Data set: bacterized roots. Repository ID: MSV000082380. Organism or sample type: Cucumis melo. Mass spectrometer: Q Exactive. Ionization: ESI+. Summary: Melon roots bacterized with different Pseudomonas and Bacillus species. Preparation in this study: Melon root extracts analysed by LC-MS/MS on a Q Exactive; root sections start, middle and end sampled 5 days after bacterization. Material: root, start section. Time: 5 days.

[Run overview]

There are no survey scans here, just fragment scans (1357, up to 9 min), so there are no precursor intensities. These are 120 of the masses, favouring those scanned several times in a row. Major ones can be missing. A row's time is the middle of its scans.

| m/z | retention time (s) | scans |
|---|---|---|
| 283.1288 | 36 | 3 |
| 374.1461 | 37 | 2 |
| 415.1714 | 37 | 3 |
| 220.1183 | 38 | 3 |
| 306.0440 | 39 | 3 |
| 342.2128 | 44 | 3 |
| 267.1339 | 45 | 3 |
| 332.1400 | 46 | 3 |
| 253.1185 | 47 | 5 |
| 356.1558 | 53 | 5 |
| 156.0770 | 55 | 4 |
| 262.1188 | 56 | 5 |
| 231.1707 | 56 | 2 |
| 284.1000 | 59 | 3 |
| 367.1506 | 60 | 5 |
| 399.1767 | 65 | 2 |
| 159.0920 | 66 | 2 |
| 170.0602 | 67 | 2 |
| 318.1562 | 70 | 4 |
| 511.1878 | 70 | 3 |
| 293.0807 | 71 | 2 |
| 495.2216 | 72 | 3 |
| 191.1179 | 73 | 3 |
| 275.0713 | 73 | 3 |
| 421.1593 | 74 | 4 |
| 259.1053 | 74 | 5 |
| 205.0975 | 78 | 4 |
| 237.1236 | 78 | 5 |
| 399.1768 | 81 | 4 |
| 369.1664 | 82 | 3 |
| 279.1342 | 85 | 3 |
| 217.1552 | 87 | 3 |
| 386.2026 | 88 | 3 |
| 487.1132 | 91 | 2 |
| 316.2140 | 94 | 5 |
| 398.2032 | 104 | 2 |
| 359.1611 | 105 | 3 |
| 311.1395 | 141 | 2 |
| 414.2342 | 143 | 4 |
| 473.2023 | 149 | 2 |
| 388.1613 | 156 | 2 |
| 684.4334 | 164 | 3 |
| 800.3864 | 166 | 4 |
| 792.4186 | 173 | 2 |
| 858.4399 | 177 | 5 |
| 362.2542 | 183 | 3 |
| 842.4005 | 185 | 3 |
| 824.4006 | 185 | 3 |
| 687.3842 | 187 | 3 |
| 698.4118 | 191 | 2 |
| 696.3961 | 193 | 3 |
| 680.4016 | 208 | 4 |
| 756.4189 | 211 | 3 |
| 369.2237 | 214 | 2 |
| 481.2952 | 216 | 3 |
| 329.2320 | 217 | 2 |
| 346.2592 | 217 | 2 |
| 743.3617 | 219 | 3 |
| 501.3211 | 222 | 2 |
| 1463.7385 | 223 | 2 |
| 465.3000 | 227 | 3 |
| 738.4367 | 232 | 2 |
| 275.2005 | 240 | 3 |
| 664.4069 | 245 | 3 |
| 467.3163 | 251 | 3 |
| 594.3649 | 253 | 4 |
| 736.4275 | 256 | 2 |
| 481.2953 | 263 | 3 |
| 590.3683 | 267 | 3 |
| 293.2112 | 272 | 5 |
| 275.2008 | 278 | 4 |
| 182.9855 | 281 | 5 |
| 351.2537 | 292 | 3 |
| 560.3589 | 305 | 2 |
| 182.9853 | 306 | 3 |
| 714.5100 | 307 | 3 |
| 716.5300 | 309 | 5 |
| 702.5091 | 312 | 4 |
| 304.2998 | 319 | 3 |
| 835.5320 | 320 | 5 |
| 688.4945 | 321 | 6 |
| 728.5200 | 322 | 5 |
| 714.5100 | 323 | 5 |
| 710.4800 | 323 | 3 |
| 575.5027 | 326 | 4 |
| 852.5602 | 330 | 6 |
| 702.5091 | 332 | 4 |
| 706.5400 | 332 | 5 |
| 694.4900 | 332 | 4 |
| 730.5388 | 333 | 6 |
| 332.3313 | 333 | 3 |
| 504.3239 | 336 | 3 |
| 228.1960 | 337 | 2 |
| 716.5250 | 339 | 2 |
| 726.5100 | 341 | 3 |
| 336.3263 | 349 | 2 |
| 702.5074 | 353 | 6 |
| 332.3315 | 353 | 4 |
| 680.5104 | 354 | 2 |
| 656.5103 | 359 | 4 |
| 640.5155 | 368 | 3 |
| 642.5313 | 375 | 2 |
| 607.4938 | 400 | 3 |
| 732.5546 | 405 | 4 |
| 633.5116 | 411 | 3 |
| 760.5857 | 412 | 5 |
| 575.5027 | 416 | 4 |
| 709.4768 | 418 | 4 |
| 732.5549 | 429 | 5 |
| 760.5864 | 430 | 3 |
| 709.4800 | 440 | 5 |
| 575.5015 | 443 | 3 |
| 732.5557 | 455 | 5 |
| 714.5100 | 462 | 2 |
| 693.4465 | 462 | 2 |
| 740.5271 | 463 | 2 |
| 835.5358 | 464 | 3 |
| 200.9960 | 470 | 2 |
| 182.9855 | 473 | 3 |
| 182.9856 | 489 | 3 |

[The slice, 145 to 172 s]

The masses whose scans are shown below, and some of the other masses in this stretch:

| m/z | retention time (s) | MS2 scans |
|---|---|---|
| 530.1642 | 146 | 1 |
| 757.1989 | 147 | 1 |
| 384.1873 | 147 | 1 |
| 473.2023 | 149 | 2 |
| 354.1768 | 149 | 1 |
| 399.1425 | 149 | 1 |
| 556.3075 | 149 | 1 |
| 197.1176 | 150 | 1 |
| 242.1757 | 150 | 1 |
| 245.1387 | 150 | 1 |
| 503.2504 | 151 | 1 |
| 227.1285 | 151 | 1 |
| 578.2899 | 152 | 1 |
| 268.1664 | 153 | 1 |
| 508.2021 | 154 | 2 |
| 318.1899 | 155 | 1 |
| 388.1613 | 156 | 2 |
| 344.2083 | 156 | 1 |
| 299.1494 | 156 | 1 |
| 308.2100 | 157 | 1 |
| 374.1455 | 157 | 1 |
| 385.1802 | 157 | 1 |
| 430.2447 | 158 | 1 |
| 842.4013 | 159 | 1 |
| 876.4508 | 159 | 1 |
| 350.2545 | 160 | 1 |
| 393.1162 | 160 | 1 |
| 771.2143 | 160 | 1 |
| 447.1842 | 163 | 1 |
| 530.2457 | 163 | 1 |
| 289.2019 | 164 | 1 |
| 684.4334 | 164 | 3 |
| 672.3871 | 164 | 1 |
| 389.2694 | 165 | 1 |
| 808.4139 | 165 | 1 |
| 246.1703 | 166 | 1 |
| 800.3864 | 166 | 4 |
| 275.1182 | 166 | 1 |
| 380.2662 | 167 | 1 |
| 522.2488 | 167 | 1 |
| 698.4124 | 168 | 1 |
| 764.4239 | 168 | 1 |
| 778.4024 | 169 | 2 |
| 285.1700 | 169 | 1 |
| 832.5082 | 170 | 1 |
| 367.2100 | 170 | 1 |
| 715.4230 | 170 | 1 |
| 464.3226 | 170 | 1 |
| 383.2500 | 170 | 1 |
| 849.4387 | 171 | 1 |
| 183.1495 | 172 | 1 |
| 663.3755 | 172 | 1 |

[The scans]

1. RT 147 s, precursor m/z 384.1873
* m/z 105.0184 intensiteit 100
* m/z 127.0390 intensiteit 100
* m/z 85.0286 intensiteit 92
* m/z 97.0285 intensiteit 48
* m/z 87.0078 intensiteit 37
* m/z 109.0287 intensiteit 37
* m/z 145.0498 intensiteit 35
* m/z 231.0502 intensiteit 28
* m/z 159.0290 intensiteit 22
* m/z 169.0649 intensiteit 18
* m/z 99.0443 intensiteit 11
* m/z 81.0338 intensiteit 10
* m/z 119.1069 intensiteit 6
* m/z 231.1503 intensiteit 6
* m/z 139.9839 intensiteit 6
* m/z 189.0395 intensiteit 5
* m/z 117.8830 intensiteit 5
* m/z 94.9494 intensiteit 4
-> Likely formula C15H26O10 ([M+NH4]+, ion C15H30NO10+). Class: Organooxygen compounds.
Candidates for C15H26O10 [M+NH4]+, with the chance of each: CCCCOCCOC1OC(COC(=O)CC(=O)O)C(O)C(O)C1O (in silico), p=19%; none of these, p=81%
Peak formulas, by exact mass: 81.0338: C5H5O+; 85.0286: C4H5O2+; 87.0078: C3H3O3+; 97.0285: C5H5O2+; 99.0443: C5H7O2+; 105.0184: C3H5O4+; 109.0287: C6H5O2+; 119.1069: C6H15O2+; 127.0390: C6H7O3+; 145.0498: C6H9O4+; 159.0290: C6H7O5+; 169.0649: C12H9O+; 189.0395: C7H9O6+

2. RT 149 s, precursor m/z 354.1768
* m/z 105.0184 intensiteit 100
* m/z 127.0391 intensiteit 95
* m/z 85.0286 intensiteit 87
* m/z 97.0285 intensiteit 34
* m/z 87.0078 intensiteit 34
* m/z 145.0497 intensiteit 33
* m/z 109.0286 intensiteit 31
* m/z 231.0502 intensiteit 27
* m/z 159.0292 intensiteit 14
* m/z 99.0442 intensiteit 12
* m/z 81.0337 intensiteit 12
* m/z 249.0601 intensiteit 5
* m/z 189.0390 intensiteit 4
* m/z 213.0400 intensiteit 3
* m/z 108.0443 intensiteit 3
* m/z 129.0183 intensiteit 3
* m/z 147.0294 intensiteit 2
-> Likely formula C14H24O9 ([M+NH4]+, ion C14H28NO9+). Class: Fatty Acyls.
Candidates for C14H24O9 [M+NH4]+, with the chance of each: CC(C)CCOC1OC(COC(=O)CC(=O)O)C(O)C(O)C1O (in silico), p=7%; CCCCCOC1OC(COC(=O)CC(=O)O)C(O)C(O)C1O (in silico), p=5%; none of these, p=88%
Peak formulas, by exact mass: 81.0337: C5H5O+; 85.0286: C4H5O2+; 87.0078: C3H3O3+; 97.0285: C5H5O2+; 99.0442: C5H7O2+; 105.0184: C3H5O4+; 109.0286: C6H5O2+; 127.0391: C6H7O3+; 145.0497: C6H9O4+; 159.0292: C6H7O5+; 189.0390: C7H9O6+

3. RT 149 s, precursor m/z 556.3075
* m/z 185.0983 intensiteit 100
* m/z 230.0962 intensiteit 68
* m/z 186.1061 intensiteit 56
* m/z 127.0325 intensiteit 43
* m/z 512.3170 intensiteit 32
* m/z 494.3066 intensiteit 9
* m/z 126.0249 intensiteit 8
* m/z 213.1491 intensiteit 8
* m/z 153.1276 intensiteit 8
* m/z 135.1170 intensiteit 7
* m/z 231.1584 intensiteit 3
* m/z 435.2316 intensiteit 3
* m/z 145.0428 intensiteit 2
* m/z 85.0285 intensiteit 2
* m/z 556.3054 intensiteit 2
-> Losses from the precursor: CO2 to 512.3170. By mass alone: 153.1276 C10H17O+, 135.1170 C10H15+.

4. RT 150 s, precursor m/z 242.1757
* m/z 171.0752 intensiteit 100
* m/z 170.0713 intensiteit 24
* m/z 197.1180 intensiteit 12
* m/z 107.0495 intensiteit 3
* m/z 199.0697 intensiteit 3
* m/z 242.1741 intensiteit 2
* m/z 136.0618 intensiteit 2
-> Losses from the precursor: C2H7N to 197.1180.

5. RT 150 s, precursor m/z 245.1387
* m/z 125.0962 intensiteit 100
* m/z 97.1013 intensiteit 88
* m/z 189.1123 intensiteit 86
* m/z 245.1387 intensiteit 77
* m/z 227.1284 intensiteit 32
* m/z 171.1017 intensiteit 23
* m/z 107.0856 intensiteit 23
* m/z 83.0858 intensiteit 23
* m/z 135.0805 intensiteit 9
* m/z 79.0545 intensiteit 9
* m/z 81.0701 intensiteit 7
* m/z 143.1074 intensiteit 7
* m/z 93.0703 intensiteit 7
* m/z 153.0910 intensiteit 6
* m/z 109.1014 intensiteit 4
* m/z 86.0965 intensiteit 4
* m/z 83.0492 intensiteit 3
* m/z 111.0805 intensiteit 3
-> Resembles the [M+H]+ spectrum of Diethyl 2-methyl-3-oxosuccinate (CCOC(=O)C(=O)C(C)C(=O)OCC, m/z 203.0914); the precursor differs by +C3H6. (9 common, 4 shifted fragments) So [M+H]+ of C12H20O5. The scaffold is a hypothesis.
Peak formulas, by exact mass: 79.0545: C6H7+; 81.0701: C6H9+; 83.0858: C6H11+; 93.0703: C7H9+; 97.1013: C7H13+; 107.0856: C8H11+; 109.1014: C8H13+; 111.0805: C7H11O+; 125.0962: C8H13O+; 135.0805: C9H11O+; 153.0910: C9H13O2+ (C3H8O3 lost); 171.1017: C9H15O3+ (C3H6O2 lost); 189.1123: C9H17O4+ (C3H4O lost); 245.1387: C12H21O5+ (precursor)

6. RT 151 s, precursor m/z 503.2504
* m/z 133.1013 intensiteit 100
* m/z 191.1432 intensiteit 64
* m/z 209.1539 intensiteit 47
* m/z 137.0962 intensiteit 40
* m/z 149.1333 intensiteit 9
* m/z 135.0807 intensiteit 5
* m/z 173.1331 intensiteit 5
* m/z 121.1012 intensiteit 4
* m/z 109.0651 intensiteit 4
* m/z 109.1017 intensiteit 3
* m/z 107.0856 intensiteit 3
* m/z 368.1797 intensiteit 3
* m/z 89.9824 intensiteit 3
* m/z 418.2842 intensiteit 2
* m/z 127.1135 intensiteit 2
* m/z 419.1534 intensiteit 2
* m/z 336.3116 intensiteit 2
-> Ion formula C24H39O11+; adduct and structure open. Class: Fatty Acyls.
Peak formulas, by exact mass: 133.1013: C10H13+; 135.0807: C9H11O+; 137.0962: C9H13O+; 149.1333: C11H17+; 173.1331: C13H17+; 191.1432: C13H19O+; 209.1539: C13H21O2+

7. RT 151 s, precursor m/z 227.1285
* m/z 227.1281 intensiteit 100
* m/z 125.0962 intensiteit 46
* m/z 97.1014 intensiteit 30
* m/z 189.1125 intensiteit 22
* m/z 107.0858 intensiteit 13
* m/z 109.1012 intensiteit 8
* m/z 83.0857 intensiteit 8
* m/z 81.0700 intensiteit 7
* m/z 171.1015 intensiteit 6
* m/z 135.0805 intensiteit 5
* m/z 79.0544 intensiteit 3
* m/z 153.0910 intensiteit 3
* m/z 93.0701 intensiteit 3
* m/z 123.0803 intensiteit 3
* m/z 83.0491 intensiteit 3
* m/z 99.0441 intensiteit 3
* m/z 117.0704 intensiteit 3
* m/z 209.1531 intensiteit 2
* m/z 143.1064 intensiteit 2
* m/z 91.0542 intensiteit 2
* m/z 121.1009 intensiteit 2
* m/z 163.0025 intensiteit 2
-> Elutes with scan 5, and the two masses fit one molecule, C12H20O5, as [M+H]+ there and [M+H-H2O]+ here. The ion is then C12H19O4+.
Peak formulas, by exact mass: 79.0544: C6H7+; 81.0700: C6H9+; 83.0491: C5H7O+; 83.0857: C6H11+; 91.0542: C7H7+; 93.0701: C7H9+; 97.1014: C7H13+; 99.0441: C5H7O2+; 107.0858: C8H11+; 109.1012: C8H13+; 117.0704: C9H9+; 123.0803: C8H11O+; 125.0962: C8H13O+; 135.0805: C9H11O+ (C3H8O3 lost); 143.1064: C8H15O2+ (C4H4O2 lost); 153.0910: C9H13O2+ (C3H6O2 lost); 171.1015: C9H15O3+ (C3H4O lost); 189.1125: C9H17O4+ (C3H2 lost); 227.1281: C12H19O4+ (precursor)

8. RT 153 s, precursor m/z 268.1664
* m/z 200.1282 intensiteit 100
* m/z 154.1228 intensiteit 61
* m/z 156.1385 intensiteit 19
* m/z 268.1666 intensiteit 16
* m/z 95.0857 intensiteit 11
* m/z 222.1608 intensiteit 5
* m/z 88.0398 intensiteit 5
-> Likely formula C13H21N3O3 ([M+H]+, ion C13H22N3O3+).
Peak formulas, by exact mass: 88.0398: C3H6NO2+; 95.0857: C7H11+; 154.1228: C9H16NO+; 156.1385: C9H18NO+; 200.1282: C10H18NO3+ (C3H4N2 lost); 222.1608: C12H20N3O+ (CH2O2 lost); 268.1666: C13H22N3O3+ (precursor)

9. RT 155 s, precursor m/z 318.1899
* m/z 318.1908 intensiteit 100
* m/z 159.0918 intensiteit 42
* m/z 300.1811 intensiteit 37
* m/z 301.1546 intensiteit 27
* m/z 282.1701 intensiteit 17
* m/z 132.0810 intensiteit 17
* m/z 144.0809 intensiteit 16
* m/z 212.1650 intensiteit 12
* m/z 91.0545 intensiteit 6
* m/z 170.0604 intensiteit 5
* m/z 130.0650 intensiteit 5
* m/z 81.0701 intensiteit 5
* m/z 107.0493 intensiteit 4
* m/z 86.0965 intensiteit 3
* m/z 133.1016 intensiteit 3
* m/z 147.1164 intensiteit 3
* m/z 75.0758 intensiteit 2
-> By mass alone: 147.1164 C11H15+, 144.0809 C10H10N+, 133.1016 C10H13+, 132.0810 C9H10N+, 130.0650 C9H8N+, 107.0493 C7H7O+, 91.0545 C7H7+, 86.0965 C5H12N+, 81.0701 C6H9+.

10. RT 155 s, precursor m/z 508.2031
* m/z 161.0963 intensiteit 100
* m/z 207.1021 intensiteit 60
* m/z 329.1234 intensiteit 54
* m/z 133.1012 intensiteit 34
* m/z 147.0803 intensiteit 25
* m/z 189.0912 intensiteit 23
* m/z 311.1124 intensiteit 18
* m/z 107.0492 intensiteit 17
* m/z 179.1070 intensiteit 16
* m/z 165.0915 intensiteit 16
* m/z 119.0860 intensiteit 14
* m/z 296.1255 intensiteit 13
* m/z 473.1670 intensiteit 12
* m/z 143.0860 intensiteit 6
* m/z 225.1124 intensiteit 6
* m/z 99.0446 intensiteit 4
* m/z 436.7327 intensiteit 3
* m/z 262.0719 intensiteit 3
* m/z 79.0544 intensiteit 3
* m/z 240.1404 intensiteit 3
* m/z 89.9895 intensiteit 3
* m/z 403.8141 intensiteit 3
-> Likely formula C21H30O13 ([M+NH4]+, ion C21H34NO13+).
Peak formulas, by exact mass: 99.0446: C5H7O2+; 107.0492: C7H7O+; 119.0860: C9H11+; 133.1012: C10H13+; 143.0860: C11H11+; 147.0803: C10H11O+; 161.0963: C11H13O+; 165.0915: C10H13O2+; 179.1070: C11H15O2+; 189.0912: C12H13O2+; 207.1021: C12H15O3+; 225.1124: C12H17O4+; 296.1255: C15H20O6+•; 311.1124: C15H19O7+; 329.1234: C15H21O8+; 473.1670: C21H29O12+ (H2O + NH3 lost)

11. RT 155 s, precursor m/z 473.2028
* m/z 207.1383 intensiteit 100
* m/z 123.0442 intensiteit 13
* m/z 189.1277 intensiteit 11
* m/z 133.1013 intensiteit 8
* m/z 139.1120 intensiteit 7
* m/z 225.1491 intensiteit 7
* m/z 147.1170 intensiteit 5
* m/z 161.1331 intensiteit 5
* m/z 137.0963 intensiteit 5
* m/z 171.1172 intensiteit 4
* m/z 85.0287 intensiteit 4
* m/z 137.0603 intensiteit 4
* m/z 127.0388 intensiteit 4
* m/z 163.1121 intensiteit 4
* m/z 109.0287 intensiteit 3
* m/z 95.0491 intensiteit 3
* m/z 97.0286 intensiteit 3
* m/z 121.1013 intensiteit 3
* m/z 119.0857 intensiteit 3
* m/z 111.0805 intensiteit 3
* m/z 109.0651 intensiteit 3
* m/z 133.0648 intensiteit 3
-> Ion formula C22H33O11+; adduct and structure open.
Peak formulas, by exact mass: 85.0287: C4H5O2+; 123.0442: C7H7O2+; 127.0388: C6H7O3+; 133.1013: C10H13+; 137.0603: C8H9O2+; 137.0963: C9H13O+; 139.1120: C9H15O+; 147.1170: C11H15+; 161.1331: C12H17+; 171.1172: C13H15+; 189.1277: C13H17O+; 207.1383: C13H19O2+; 225.1491: C13H21O3+

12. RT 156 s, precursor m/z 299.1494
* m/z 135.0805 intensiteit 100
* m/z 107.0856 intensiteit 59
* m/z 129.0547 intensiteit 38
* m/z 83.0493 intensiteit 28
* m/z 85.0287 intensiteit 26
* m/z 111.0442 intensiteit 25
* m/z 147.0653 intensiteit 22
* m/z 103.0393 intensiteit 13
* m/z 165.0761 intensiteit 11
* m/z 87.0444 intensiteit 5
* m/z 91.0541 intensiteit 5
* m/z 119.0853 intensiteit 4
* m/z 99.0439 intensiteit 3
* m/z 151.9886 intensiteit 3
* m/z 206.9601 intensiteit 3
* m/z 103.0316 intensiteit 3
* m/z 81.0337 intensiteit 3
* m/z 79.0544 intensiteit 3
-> Likely formula C15H22O6 ([M+H]+, ion C15H23O6+).
Candidates for C15H22O6 [M+H]+, with the chance of each: Cc1ccc(C2OCC(O)C(C(O)C(O)CO)O2)cc1C, p=17%; Cc1ccc(C2OC(CO)C(O)C(C(O)CO)O2)cc1C, p=8%; Cc1ccc(C2OCC(O)C(C(O)C(O)CO)O2)c(C)c1, p=6%; none of these, p=69%
Peak formulas, by exact mass: 83.0493: C5H7O+; 85.0287: C4H5O2+; 87.0444: C4H7O2+; 91.0541: C7H7+; 103.0393: C4H7O3+; 107.0856: C8H11+; 111.0442: C6H7O2+; 129.0547: C6H9O3+; 135.0805: C9H11O+; 147.0653: C6H11O4+; 165.0761: C6H13O5+

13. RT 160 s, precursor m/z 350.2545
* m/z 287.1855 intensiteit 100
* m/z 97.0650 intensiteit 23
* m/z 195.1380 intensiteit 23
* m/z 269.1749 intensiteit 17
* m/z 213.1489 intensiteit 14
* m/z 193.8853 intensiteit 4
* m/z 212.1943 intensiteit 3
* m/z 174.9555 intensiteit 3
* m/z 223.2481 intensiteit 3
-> Tentative formulas, best first: C17H36NO6+ 0.31. By mass alone: 97.0650 C6H9O+.

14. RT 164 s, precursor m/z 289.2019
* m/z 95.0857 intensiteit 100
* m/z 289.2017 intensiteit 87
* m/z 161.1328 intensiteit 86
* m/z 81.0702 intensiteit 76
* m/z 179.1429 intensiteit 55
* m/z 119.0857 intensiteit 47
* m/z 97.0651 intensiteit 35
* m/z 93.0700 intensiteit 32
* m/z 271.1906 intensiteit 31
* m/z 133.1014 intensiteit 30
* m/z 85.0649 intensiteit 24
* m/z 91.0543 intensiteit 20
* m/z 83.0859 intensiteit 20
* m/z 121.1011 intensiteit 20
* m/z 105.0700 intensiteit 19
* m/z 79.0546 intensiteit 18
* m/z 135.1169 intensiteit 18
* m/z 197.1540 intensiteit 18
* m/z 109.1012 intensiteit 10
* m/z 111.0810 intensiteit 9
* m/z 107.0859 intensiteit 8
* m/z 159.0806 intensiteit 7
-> Likely formula C15H28O5 ([M+H]+, ion C15H29O5+).
Peak formulas, by exact mass: 79.0546: C6H7+; 81.0702: C6H9+; 83.0859: C6H11+; 85.0649: C5H9O+; 91.0543: C7H7+; 93.0700: C7H9+; 95.0857: C7H11+; 97.0651: C6H9O+; 105.0700: C8H9+; 107.0859: C8H11+; 109.1012: C8H13+; 111.0810: C7H11O+; 119.0857: C9H11+; 133.1014: C10H13+; 135.1169: C10H15+; 161.1328: C12H17+; 179.1429: C12H19O+; 197.1540: C12H21O2+ (C3H8O3 lost); 271.1906: C15H27O4+ (H2O lost); 289.2017: C15H29O5+ (precursor)

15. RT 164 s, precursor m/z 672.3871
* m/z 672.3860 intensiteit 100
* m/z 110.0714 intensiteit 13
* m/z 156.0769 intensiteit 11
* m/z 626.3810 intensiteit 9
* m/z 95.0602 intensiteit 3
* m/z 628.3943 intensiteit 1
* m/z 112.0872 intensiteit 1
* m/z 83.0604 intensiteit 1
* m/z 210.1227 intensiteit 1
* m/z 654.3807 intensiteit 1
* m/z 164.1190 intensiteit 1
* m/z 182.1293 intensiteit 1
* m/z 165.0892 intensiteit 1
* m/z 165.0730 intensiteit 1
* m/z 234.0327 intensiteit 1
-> Losses from the precursor: CH2O2 to 626.3810. By mass alone: 95.0602 C5H7N2+, 83.0604 C4H7N2+.

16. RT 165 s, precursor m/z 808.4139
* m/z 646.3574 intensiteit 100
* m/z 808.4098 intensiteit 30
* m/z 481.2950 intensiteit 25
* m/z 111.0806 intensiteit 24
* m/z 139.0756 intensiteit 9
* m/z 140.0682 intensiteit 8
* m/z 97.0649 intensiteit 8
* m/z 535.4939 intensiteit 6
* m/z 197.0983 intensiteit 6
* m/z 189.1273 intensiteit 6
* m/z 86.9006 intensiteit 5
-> By mass alone: 111.0806 C7H11O+, 97.0649 C6H9O+.

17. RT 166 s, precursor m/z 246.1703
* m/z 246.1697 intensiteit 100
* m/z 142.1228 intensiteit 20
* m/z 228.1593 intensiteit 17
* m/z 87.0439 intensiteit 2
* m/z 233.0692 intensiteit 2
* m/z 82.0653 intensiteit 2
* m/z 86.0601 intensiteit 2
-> Ion formula C12H24NO4+; adduct and structure open.
Peak formulas, by exact mass: 82.0653: C5H8N+; 86.0601: C4H8NO+; 87.0439: C4H7O2+; 142.1228: C8H16NO+; 228.1593: C12H22NO3+ (H2O lost); 246.1697: C12H24NO4+ (precursor)

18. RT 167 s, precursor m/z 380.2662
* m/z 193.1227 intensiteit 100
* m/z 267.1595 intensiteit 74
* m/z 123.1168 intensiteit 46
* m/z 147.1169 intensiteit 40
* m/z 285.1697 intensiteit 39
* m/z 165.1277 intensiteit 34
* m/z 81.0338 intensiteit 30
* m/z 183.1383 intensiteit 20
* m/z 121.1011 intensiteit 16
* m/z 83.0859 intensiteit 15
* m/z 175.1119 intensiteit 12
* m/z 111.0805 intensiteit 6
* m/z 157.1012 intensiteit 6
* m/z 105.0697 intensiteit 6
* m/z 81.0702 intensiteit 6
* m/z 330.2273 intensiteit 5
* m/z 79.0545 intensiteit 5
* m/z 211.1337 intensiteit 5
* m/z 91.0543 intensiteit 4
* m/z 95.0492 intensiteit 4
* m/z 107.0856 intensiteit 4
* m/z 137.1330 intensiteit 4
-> Tentative formulas, best first: C18H38NO7+ 0.14. By mass alone: 165.1277 C11H17O+, 157.1012 C12H13+, 147.1169 C11H15+, 123.1168 C9H15+, 111.0805 C7H11O+, 105.0697 C8H9+, 83.0859 C6H11+, 81.0702 C6H9+, 81.0338 C5H5O+.

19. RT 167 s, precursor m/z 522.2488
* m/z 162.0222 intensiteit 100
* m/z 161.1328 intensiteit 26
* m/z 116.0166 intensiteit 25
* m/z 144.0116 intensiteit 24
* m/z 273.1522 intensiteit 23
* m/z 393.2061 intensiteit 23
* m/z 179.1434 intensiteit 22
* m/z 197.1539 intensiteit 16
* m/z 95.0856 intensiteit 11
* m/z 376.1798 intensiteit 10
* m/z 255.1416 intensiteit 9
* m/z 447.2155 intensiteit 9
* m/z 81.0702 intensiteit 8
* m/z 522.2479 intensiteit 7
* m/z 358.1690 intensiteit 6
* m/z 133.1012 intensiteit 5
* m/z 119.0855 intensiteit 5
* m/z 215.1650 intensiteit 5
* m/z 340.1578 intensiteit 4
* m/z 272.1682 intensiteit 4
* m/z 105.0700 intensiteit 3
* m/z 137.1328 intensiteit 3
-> Likely formula C22H39N3O9S ([M+H]+, ion C22H40N3O9S+). Class: Carboxylic acids and derivatives.
Candidates for C22H39N3O9S [M+H]+, with the chance of each: NC(CCC(=O)NC(CSC(CCCCCCCCCO)CC(=O)O)C(=O)NCC(=O)O)C(=O)O (in silico), p=17%; none of these, p=83%
Peak formulas, by exact mass: 81.0702: C6H9+; 95.0856: C7H11+; 116.0166: C4H6NOS+; 119.0855: C9H11+; 133.1012: C10H13+; 144.0116: C5H6NO2S+; 161.1328: C12H17+; 162.0222: C5H8NO3S+; 179.1434: C12H19O+; 197.1539: C12H21O2+; 215.1650: C12H23O3+; 255.1416: C14H23O2S+; 273.1522: C14H25O3S+; 358.1690: C17H28NO5S+; 376.1798: C17H30NO6S+; 393.2061: C17H33N2O6S+; 447.2155: C20H35N2O7S+ (C2H5NO2 lost); 522.2479: C22H40N3O9S+ (precursor)

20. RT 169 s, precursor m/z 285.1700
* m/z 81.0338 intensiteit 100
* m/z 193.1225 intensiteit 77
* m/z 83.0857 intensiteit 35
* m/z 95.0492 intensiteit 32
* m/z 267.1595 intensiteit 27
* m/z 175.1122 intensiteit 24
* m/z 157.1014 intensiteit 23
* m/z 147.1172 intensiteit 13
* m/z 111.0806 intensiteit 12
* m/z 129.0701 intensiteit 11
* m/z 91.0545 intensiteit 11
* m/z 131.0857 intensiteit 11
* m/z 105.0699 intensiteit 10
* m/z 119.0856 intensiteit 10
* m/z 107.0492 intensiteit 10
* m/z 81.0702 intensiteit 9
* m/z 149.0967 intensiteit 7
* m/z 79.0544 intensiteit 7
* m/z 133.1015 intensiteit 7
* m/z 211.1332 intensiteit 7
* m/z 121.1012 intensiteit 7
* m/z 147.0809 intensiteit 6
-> Ion formula C15H25O5+; adduct and structure open.
Peak formulas, by exact mass: 79.0544: C6H7+; 81.0338: C5H5O+; 81.0702: C6H9+; 83.0857: C6H11+; 91.0545: C7H7+; 95.0492: C6H7O+; 105.0699: C8H9+; 107.0492: C7H7O+; 111.0806: C7H11O+; 119.0856: C9H11+; 129.0701: C10H9+; 131.0857: C10H11+; 133.1015: C10H13+; 147.0809: C10H11O+; 147.1172: C11H15+; 149.0967: C10H13O+; 157.1014: C12H13+; 175.1122: C12H15O+; 193.1225: C12H17O2+ (C3H8O3 lost); 211.1332: C12H19O3+ (C3H6O2 lost); 267.1595: C15H23O4+ (H2O lost)

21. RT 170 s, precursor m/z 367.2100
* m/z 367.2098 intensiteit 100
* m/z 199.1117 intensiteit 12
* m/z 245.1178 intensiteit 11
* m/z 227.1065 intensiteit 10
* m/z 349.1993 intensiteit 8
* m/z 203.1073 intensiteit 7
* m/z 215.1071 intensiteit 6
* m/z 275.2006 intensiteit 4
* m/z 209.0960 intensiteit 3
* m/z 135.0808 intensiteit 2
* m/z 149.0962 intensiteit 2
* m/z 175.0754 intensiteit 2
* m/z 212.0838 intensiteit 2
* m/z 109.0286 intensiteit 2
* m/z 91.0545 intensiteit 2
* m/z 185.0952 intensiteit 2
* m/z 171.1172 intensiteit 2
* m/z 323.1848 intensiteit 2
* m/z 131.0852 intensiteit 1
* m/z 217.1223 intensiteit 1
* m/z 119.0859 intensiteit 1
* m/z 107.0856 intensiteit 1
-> Ion formula C18H32NaO6+; adduct and structure open. This ion alone may not settle the call.

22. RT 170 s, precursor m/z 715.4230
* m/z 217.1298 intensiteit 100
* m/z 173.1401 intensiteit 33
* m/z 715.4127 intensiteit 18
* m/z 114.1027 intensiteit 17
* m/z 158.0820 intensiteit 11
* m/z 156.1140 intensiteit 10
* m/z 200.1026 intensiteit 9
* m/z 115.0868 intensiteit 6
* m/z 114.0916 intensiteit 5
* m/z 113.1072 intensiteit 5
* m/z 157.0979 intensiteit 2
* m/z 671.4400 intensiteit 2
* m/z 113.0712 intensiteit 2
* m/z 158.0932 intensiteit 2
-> By mass alone: 158.0820 C7H12NO3+, 115.0868 C5H11N2O+.

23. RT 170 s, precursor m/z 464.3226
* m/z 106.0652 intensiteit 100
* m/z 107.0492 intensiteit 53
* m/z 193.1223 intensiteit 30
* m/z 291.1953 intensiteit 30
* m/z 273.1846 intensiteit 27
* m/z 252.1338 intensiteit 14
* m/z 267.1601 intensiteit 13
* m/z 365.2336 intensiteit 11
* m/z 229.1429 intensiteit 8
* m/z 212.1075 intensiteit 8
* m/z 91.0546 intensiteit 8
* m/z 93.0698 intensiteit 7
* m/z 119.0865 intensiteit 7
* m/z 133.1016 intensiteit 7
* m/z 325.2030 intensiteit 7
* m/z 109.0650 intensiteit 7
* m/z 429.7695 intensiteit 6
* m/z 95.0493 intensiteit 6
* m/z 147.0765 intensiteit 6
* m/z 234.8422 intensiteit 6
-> By mass alone: 147.0765 C5H11N2O3+, 133.1016 C10H13+, 109.0650 C7H9O+, 107.0492 C7H7O+, 106.0652 C7H8N+, 95.0493 C6H7O+, 93.0698 C7H9+, 91.0546 C7H7+.

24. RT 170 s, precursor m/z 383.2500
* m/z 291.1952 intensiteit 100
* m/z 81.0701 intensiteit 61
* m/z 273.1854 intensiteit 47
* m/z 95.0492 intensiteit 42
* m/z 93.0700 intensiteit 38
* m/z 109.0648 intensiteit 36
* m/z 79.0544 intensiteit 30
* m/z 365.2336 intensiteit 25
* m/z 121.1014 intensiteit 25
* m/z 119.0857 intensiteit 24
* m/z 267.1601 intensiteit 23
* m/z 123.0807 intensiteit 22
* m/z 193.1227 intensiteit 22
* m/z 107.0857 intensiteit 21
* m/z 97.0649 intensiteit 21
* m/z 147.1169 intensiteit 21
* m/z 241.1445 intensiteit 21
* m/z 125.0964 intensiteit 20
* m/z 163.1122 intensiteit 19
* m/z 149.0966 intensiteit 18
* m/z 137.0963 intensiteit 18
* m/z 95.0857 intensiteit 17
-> By mass alone: 163.1122 C11H15O+, 149.0966 C10H13O+, 147.1169 C11H15+, 137.0963 C9H13O+, 125.0964 C8H13O+, 123.0807 C8H11O+, 119.0857 C9H11+, 107.0857 C8H11+, 97.0649 C6H9O+, 95.0857 C7H11+, 95.0492 C6H7O+, 93.0700 C7H9+, 81.0701 C6H9+, 79.0544 C6H7+.

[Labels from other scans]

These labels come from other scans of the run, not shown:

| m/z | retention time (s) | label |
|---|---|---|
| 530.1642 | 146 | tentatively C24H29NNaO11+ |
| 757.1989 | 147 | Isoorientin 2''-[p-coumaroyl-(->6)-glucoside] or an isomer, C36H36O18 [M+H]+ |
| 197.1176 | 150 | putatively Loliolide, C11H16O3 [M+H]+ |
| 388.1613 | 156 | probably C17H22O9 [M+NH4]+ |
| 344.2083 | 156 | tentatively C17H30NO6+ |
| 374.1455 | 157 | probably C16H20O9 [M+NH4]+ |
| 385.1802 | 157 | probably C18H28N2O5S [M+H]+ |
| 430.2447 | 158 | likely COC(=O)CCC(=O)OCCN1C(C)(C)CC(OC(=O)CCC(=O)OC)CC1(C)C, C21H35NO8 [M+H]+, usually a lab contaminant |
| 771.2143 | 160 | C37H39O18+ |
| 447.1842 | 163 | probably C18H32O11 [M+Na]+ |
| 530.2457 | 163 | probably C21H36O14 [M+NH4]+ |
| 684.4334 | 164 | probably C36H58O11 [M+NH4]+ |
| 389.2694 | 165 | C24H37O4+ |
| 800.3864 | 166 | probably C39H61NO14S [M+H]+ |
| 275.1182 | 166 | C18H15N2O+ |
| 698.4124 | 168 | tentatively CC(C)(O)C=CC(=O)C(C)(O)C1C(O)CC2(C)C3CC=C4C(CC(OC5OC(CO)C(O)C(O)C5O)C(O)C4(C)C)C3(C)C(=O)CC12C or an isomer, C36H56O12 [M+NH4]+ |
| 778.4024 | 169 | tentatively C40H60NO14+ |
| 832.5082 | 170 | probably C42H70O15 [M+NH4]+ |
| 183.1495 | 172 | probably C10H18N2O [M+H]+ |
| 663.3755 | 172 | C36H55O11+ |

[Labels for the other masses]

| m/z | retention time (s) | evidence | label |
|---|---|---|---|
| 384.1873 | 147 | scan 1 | probably C15H26O10 [M+NH4]+ |
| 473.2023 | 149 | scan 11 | C22H33O11+ |
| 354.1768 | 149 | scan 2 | probably C14H24O9 [M+NH4]+ |
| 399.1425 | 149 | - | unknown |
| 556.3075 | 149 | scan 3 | unknown |
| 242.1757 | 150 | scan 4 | unknown |
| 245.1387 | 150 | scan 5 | probably C12H20O5 [M+H]+ |
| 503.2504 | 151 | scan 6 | C24H39O11+ |
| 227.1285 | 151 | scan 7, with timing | probably [M+H-H2O]+ of the molecule that gives 245.1387 (C12H20O5) |
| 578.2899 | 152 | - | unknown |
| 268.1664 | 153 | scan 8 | probably C13H21N3O3 [M+H]+ |
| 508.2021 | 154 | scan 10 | probably C21H30O13 [M+NH4]+ |
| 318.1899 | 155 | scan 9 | unknown |
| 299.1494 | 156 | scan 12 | probably C15H22O6 [M+H]+ |
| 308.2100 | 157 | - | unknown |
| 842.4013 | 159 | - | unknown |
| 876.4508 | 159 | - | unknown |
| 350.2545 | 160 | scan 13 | unknown |
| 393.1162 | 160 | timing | probably [M+Na]+ of the molecule that gives 388.1613 (C17H22O9) |
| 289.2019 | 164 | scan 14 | probably C15H28O5 [M+H]+ |
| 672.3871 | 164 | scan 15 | unknown |
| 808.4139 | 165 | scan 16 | unknown |
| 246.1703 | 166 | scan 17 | C12H24NO4+ |
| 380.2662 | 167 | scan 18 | unknown |
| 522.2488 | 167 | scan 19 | probably C22H39N3O9S [M+H]+ |
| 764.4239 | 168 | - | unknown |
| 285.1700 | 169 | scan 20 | C15H25O5+ |
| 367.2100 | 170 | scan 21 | probably C18H32NaO6+ |
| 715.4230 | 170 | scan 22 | unknown |
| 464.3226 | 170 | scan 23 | unknown |
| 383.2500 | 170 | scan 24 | unknown |
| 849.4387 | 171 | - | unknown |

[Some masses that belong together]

- At 150 s, 2 masses probably come from one molecule, C12H20O5: 245.1387 [M+H]+ and 227.1285 [M+H-H2O]+.
- At 156 s, 2 masses probably come from one molecule, C17H22O9: 388.1613 [M+NH4]+ and 393.1162 [M+Na]+.